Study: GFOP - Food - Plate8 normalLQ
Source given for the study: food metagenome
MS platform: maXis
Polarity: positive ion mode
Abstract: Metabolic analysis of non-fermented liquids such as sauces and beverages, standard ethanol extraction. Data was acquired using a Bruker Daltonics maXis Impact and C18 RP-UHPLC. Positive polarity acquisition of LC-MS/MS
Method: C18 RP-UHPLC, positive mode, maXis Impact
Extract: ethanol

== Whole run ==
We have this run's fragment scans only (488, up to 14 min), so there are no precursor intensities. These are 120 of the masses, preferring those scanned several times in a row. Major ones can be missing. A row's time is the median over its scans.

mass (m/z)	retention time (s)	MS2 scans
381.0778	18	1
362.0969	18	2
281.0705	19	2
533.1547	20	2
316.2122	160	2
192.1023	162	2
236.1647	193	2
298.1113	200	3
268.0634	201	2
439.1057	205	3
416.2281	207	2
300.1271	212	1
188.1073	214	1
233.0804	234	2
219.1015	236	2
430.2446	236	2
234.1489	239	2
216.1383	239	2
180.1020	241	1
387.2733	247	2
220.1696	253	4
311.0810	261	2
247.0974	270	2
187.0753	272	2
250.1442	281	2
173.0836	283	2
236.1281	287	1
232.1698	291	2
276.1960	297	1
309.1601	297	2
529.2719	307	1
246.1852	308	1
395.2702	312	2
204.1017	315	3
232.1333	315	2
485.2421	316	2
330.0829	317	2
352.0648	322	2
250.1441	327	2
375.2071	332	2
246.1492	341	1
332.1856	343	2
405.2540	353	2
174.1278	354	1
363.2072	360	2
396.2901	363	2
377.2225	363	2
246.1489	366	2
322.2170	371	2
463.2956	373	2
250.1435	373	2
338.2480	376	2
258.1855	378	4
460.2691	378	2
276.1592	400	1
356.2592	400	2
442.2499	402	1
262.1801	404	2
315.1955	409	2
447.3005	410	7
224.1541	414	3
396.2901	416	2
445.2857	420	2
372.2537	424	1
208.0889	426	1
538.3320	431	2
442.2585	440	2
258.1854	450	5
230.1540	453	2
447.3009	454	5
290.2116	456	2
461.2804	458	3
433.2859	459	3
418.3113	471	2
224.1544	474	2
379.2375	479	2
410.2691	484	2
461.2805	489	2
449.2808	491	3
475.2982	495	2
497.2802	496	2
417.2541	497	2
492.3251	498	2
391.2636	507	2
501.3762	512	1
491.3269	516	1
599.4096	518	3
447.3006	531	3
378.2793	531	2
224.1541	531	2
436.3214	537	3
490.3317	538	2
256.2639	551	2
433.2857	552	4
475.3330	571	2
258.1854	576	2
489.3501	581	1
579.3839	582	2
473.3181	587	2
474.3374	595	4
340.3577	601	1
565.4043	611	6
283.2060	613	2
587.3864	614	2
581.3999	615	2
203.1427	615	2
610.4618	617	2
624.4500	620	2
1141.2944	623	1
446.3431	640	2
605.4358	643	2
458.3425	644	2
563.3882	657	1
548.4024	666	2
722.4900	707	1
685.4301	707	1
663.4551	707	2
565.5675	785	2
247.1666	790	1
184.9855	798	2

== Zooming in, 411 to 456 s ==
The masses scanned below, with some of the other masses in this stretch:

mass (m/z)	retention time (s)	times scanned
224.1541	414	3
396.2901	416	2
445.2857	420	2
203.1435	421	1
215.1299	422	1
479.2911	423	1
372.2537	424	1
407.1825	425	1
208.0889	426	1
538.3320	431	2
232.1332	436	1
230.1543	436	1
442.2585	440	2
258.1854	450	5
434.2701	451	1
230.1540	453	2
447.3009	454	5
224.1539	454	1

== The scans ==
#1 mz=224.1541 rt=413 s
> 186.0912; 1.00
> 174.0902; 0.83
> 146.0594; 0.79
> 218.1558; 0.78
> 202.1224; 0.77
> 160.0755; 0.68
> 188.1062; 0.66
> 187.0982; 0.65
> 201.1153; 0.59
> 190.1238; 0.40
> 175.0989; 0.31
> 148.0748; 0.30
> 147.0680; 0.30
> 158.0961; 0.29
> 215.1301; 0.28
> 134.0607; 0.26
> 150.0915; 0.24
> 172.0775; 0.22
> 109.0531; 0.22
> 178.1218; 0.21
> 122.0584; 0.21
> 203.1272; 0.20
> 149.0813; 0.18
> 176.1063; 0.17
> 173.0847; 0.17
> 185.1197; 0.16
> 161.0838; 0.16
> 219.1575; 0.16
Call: No annotation.

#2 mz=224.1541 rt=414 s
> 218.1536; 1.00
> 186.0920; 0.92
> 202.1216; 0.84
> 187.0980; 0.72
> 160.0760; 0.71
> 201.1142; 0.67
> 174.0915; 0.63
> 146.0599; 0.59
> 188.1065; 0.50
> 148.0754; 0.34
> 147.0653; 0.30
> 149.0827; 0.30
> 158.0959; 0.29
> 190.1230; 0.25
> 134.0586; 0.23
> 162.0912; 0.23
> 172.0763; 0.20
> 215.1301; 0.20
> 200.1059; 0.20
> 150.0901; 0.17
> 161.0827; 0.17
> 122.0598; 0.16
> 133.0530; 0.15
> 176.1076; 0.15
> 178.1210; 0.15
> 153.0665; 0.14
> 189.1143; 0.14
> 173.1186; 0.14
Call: Unknown.

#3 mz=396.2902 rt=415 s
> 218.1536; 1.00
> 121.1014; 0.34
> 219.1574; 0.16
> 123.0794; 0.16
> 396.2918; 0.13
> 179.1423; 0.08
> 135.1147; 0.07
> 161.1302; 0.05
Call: Formula candidates: C26H38NO2+, score 0.78. If right, neutral C26H37NO2, [M+H]+. Under C26H38NO2+: peaks explained: 218.1536 C14H20NO+, 179.1423 C12H19O+, 121.1014 C9H13+.

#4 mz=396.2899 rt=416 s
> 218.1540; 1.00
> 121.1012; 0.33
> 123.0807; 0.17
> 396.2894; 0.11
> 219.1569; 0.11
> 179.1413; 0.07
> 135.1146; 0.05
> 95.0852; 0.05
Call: C26H38NO2+; most likely C26H37NO2 as [M+H]+. No structure assigned.
Assigned peaks:
m/z 95.0852 C7H11+
m/z 121.1012 C9H13+
m/z 123.0807 C8H11O+
m/z 218.1540 C14H20NO+
m/z 396.2894 C26H38NO2+ precursor

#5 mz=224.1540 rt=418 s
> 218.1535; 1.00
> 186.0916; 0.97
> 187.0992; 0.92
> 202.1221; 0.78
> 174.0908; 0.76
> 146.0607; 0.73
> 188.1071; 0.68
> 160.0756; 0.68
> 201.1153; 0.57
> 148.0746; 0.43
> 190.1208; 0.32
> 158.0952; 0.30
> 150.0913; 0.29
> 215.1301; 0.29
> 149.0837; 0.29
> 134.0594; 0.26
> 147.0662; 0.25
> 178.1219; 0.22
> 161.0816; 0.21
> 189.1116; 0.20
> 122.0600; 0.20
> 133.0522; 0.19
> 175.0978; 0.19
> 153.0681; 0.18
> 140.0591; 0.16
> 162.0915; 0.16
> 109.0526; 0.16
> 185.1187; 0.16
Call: Unassigned.

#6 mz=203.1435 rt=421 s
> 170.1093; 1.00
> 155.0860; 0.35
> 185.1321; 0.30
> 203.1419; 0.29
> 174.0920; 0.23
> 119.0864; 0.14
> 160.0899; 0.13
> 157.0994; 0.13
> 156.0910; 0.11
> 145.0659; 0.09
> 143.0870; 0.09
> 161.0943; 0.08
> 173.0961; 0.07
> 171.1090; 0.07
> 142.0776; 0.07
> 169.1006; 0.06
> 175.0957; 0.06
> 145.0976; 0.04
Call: Formula candidates: C14H19O+, score 0.95. Under C14H19O+: assigned product ions: 185.1321 C14H17+, 173.0961 C12H13O+, 169.1006 C13H13+, 155.0860 C12H11+, 119.0864 C9H11+. Precursor loses H2O to 185.1321.

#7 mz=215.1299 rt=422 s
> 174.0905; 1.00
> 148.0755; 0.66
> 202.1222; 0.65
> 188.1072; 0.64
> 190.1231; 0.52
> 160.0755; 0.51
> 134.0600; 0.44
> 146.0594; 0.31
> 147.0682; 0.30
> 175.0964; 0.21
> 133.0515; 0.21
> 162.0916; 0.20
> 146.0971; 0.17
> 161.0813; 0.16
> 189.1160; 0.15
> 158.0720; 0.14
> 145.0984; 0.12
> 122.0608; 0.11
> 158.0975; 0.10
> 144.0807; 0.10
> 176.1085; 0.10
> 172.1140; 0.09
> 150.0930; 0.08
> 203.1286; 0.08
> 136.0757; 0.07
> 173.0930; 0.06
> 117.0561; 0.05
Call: Precursor loses C5H8 to 147.0682. Fragments with one fitting formula: 146.0971 C10H12N+, 144.0807 C10H10N+, 136.0757 C8H10NO+.

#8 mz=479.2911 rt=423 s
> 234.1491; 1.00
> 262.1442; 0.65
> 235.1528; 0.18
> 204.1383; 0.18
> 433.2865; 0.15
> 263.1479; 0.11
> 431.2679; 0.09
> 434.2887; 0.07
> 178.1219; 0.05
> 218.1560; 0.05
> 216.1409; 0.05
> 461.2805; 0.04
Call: Tentative composition C29H39N2O4+.
Assigned peaks:
m/z 178.1219 C11H16NO+
m/z 204.1383 C13H18NO+
m/z 234.1491 C14H20NO2+
m/z 262.1442 C15H20NO3+
m/z 431.2679 C28H35N2O2+
m/z 433.2865 C28H37N2O2+
m/z 461.2805 C29H37N2O3+

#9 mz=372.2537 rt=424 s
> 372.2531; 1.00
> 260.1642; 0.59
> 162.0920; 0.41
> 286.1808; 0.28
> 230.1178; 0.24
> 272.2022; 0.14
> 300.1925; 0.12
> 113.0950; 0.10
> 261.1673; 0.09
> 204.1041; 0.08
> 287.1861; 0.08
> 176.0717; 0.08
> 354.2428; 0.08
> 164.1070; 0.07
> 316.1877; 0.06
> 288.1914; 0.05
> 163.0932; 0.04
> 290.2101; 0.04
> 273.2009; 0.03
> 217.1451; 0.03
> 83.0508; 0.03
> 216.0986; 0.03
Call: C23H34NO3+; most likely C23H33NO3 as [M+H]+. No structure assigned.
Assigned peaks:
m/z 162.0920 C10H12NO+
m/z 164.1070 C10H14NO+
m/z 230.1178 C14H16NO2+
m/z 260.1642 C16H22NO2+
m/z 286.1808 C18H24NO2+
m/z 354.2428 C23H32NO2+
m/z 372.2531 C23H34NO3+ precursor

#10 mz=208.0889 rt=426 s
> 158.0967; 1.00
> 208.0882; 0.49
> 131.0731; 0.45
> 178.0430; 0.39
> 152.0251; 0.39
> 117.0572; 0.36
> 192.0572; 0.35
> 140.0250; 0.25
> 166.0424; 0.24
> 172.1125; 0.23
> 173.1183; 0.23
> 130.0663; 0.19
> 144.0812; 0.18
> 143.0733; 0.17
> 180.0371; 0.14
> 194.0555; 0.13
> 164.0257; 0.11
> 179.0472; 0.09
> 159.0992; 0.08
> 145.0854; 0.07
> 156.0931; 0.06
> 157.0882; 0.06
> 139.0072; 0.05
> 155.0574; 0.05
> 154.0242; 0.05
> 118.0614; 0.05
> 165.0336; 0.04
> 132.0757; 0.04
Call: C12H15ClN+; most likely C12H14ClN as [M+H]+. No structure assigned.
Assigned peaks:
m/z 117.0572 C8H7N+•
m/z 131.0731 C9H9N+•
m/z 144.0812 C10H10N+
m/z 152.0251 C8H7ClN+
m/z 158.0967 C11H12N+
m/z 164.0257 C9H7ClN+
m/z 166.0424 C9H9ClN+
m/z 172.1125 C12H14N+
m/z 192.0572 C11H11ClN+
m/z 208.0882 C12H15ClN+ precursor

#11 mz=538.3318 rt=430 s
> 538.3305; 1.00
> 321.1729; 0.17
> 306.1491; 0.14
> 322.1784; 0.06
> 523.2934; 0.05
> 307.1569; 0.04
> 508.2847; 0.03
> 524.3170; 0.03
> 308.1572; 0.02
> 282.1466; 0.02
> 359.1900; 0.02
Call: Formula candidates: C26H53NO6PS+, score 0.35.

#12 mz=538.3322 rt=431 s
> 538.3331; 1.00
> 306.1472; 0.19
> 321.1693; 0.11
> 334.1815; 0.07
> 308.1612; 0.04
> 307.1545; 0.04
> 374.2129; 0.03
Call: Formula candidates: C26H53NO6PS+, score 0.10.

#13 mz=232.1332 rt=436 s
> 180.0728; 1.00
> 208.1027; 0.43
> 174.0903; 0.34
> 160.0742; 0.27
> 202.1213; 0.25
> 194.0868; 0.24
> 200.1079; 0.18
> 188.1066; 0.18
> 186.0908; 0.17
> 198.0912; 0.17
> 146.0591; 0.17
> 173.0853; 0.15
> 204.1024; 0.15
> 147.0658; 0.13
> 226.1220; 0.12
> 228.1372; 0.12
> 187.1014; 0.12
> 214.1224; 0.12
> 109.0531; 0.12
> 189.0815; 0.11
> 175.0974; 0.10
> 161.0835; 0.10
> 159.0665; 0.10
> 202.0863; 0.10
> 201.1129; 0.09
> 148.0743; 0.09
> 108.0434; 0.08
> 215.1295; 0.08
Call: Tentative composition C14H18NO2+. Some main peaks are unassigned, so the spectrum may be mixed.

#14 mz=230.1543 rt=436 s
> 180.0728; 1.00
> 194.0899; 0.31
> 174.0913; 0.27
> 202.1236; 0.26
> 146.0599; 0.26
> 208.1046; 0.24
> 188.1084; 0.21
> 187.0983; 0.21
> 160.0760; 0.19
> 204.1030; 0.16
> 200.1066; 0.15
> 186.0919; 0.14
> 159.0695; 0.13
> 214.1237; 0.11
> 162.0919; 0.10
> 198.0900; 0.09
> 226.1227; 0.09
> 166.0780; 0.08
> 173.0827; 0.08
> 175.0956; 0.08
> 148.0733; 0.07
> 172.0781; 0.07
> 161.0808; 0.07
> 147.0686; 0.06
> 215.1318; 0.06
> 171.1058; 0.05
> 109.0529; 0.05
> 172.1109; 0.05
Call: Tentative composition C15H20NO+.

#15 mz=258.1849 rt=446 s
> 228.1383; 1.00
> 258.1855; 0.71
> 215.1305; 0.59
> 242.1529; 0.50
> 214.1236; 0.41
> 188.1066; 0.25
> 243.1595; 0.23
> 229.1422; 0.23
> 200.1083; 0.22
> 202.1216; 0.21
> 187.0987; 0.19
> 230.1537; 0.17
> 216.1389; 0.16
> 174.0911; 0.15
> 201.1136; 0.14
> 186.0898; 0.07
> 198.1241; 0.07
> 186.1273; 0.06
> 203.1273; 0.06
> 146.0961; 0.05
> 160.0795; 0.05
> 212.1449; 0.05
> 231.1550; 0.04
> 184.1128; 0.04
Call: Composition C17H24NO+; not identified further.
Assigned peaks:
m/z 146.0961 C10H12N+
m/z 174.0911 C11H12NO+
m/z 184.1128 C13H14N+
m/z 186.1273 C13H16N+
m/z 187.0987 C12H13NO+•
m/z 188.1066 C12H14NO+
m/z 202.1216 C13H16NO+
m/z 215.1305 C14H17NO+•
m/z 216.1389 C14H18NO+
m/z 228.1383 C15H18NO+
m/z 230.1537 C15H20NO+
m/z 242.1529 C16H20NO+
m/z 258.1855 C17H24NO+ precursor

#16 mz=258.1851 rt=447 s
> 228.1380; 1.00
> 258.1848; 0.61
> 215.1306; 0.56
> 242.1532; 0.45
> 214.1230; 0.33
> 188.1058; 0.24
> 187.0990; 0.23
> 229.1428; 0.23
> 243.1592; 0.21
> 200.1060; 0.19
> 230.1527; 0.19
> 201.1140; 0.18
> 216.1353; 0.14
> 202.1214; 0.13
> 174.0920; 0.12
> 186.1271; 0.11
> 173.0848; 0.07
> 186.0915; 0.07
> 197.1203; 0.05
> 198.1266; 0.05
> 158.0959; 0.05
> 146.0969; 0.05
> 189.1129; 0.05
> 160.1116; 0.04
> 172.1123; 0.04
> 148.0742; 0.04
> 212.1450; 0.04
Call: Composition C17H24NO+; not identified further.
Assigned peaks:
m/z 146.0969 C10H12N+
m/z 158.0959 C11H12N+
m/z 160.1116 C11H14N+
m/z 172.1123 C12H14N+
m/z 174.0920 C11H12NO+
m/z 186.0915 C12H12NO+
m/z 186.1271 C13H16N+
m/z 187.0990 C12H13NO+•
m/z 200.1060 C13H14NO+
m/z 201.1140 C13H15NO+•
m/z 214.1230 C14H16NO+
m/z 215.1306 C14H17NO+•
m/z 228.1380 C15H18NO+
m/z 242.1532 C16H20NO+
m/z 258.1848 C17H24NO+ precursor

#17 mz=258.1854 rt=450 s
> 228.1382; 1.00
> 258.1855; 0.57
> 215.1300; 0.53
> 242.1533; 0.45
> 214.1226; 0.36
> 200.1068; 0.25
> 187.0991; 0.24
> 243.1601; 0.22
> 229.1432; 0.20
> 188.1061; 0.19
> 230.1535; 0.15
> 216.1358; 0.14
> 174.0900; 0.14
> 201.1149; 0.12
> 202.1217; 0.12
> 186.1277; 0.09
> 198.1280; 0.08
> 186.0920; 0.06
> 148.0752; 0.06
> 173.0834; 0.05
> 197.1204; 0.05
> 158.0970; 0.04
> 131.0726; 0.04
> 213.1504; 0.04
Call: Composition C17H24NO+; not identified further.
Assigned peaks:
m/z 148.0752 C9H10NO+
m/z 158.0970 C11H12N+
m/z 186.0920 C12H12NO+
m/z 186.1277 C13H16N+
m/z 187.0991 C12H13NO+•
m/z 188.1061 C12H14NO+
m/z 198.1280 C14H16N+
m/z 200.1068 C13H14NO+
m/z 201.1149 C13H15NO+•
m/z 202.1217 C13H16NO+
m/z 214.1226 C14H16NO+
m/z 215.1300 C14H17NO+•
m/z 228.1382 C15H18NO+
m/z 230.1535 C15H20NO+
m/z 242.1533 C16H20NO+
m/z 258.1855 C17H24NO+ precursor

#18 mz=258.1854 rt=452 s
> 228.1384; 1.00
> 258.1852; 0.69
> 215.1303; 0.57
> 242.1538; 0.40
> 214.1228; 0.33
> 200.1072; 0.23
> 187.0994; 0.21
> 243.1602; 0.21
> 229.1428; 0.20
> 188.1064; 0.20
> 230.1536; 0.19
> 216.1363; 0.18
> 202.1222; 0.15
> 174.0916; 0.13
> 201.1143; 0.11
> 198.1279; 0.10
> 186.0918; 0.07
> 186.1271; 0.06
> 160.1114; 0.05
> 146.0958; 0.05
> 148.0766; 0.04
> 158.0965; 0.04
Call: Composition C17H24NO+; not identified further.
Assigned peaks:
m/z 146.0958 C10H12N+
m/z 148.0766 C9H10NO+
m/z 158.0965 C11H12N+
m/z 160.1114 C11H14N+
m/z 174.0916 C11H12NO+
m/z 186.0918 C12H12NO+
m/z 186.1271 C13H16N+
m/z 187.0994 C12H13NO+•
m/z 188.1064 C12H14NO+
m/z 198.1279 C14H16N+
m/z 200.1072 C13H14NO+
m/z 201.1143 C13H15NO+•
m/z 202.1222 C13H16NO+
m/z 214.1228 C14H16NO+
m/z 215.1303 C14H17NO+•
m/z 228.1384 C15H18NO+
m/z 230.1536 C15H20NO+
m/z 242.1538 C16H20NO+
m/z 258.1852 C17H24NO+ precursor

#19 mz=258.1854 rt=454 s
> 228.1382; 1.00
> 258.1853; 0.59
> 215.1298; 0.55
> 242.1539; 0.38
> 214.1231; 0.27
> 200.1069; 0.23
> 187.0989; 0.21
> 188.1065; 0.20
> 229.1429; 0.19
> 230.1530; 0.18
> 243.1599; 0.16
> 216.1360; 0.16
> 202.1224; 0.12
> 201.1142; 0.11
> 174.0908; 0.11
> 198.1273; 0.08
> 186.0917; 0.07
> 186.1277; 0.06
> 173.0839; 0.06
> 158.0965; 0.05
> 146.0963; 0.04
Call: Composition C17H24NO+; not identified further.
Assigned peaks:
m/z 146.0963 C10H12N+
m/z 158.0965 C11H12N+
m/z 174.0908 C11H12NO+
m/z 186.0917 C12H12NO+
m/z 186.1277 C13H16N+
m/z 187.0989 C12H13NO+•
m/z 188.1065 C12H14NO+
m/z 198.1273 C14H16N+
m/z 200.1069 C13H14NO+
m/z 201.1142 C13H15NO+•
m/z 202.1224 C13H16NO+
m/z 214.1231 C14H16NO+
m/z 215.1298 C14H17NO+•
m/z 228.1382 C15H18NO+
m/z 230.1530 C15H20NO+
m/z 242.1539 C16H20NO+
m/z 258.1853 C17H24NO+ precursor

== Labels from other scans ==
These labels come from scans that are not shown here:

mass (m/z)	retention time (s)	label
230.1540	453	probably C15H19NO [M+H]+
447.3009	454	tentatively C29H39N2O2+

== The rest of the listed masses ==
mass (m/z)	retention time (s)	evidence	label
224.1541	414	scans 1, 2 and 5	unassigned
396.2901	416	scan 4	probably C26H37NO2 [M+H]+
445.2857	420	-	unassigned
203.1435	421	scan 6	unassigned
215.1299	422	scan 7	unassigned
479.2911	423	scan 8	tentatively C29H39N2O4+
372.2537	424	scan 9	probably C23H33NO3 [M+H]+
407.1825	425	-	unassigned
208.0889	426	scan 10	probably C12H14ClN [M+H]+
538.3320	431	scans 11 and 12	unassigned
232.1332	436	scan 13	tentatively C14H18NO2+ (the spectrum may be mixed)
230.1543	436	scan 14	tentatively C15H20NO+
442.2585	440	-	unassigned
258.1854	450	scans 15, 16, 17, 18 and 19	C17H24NO+
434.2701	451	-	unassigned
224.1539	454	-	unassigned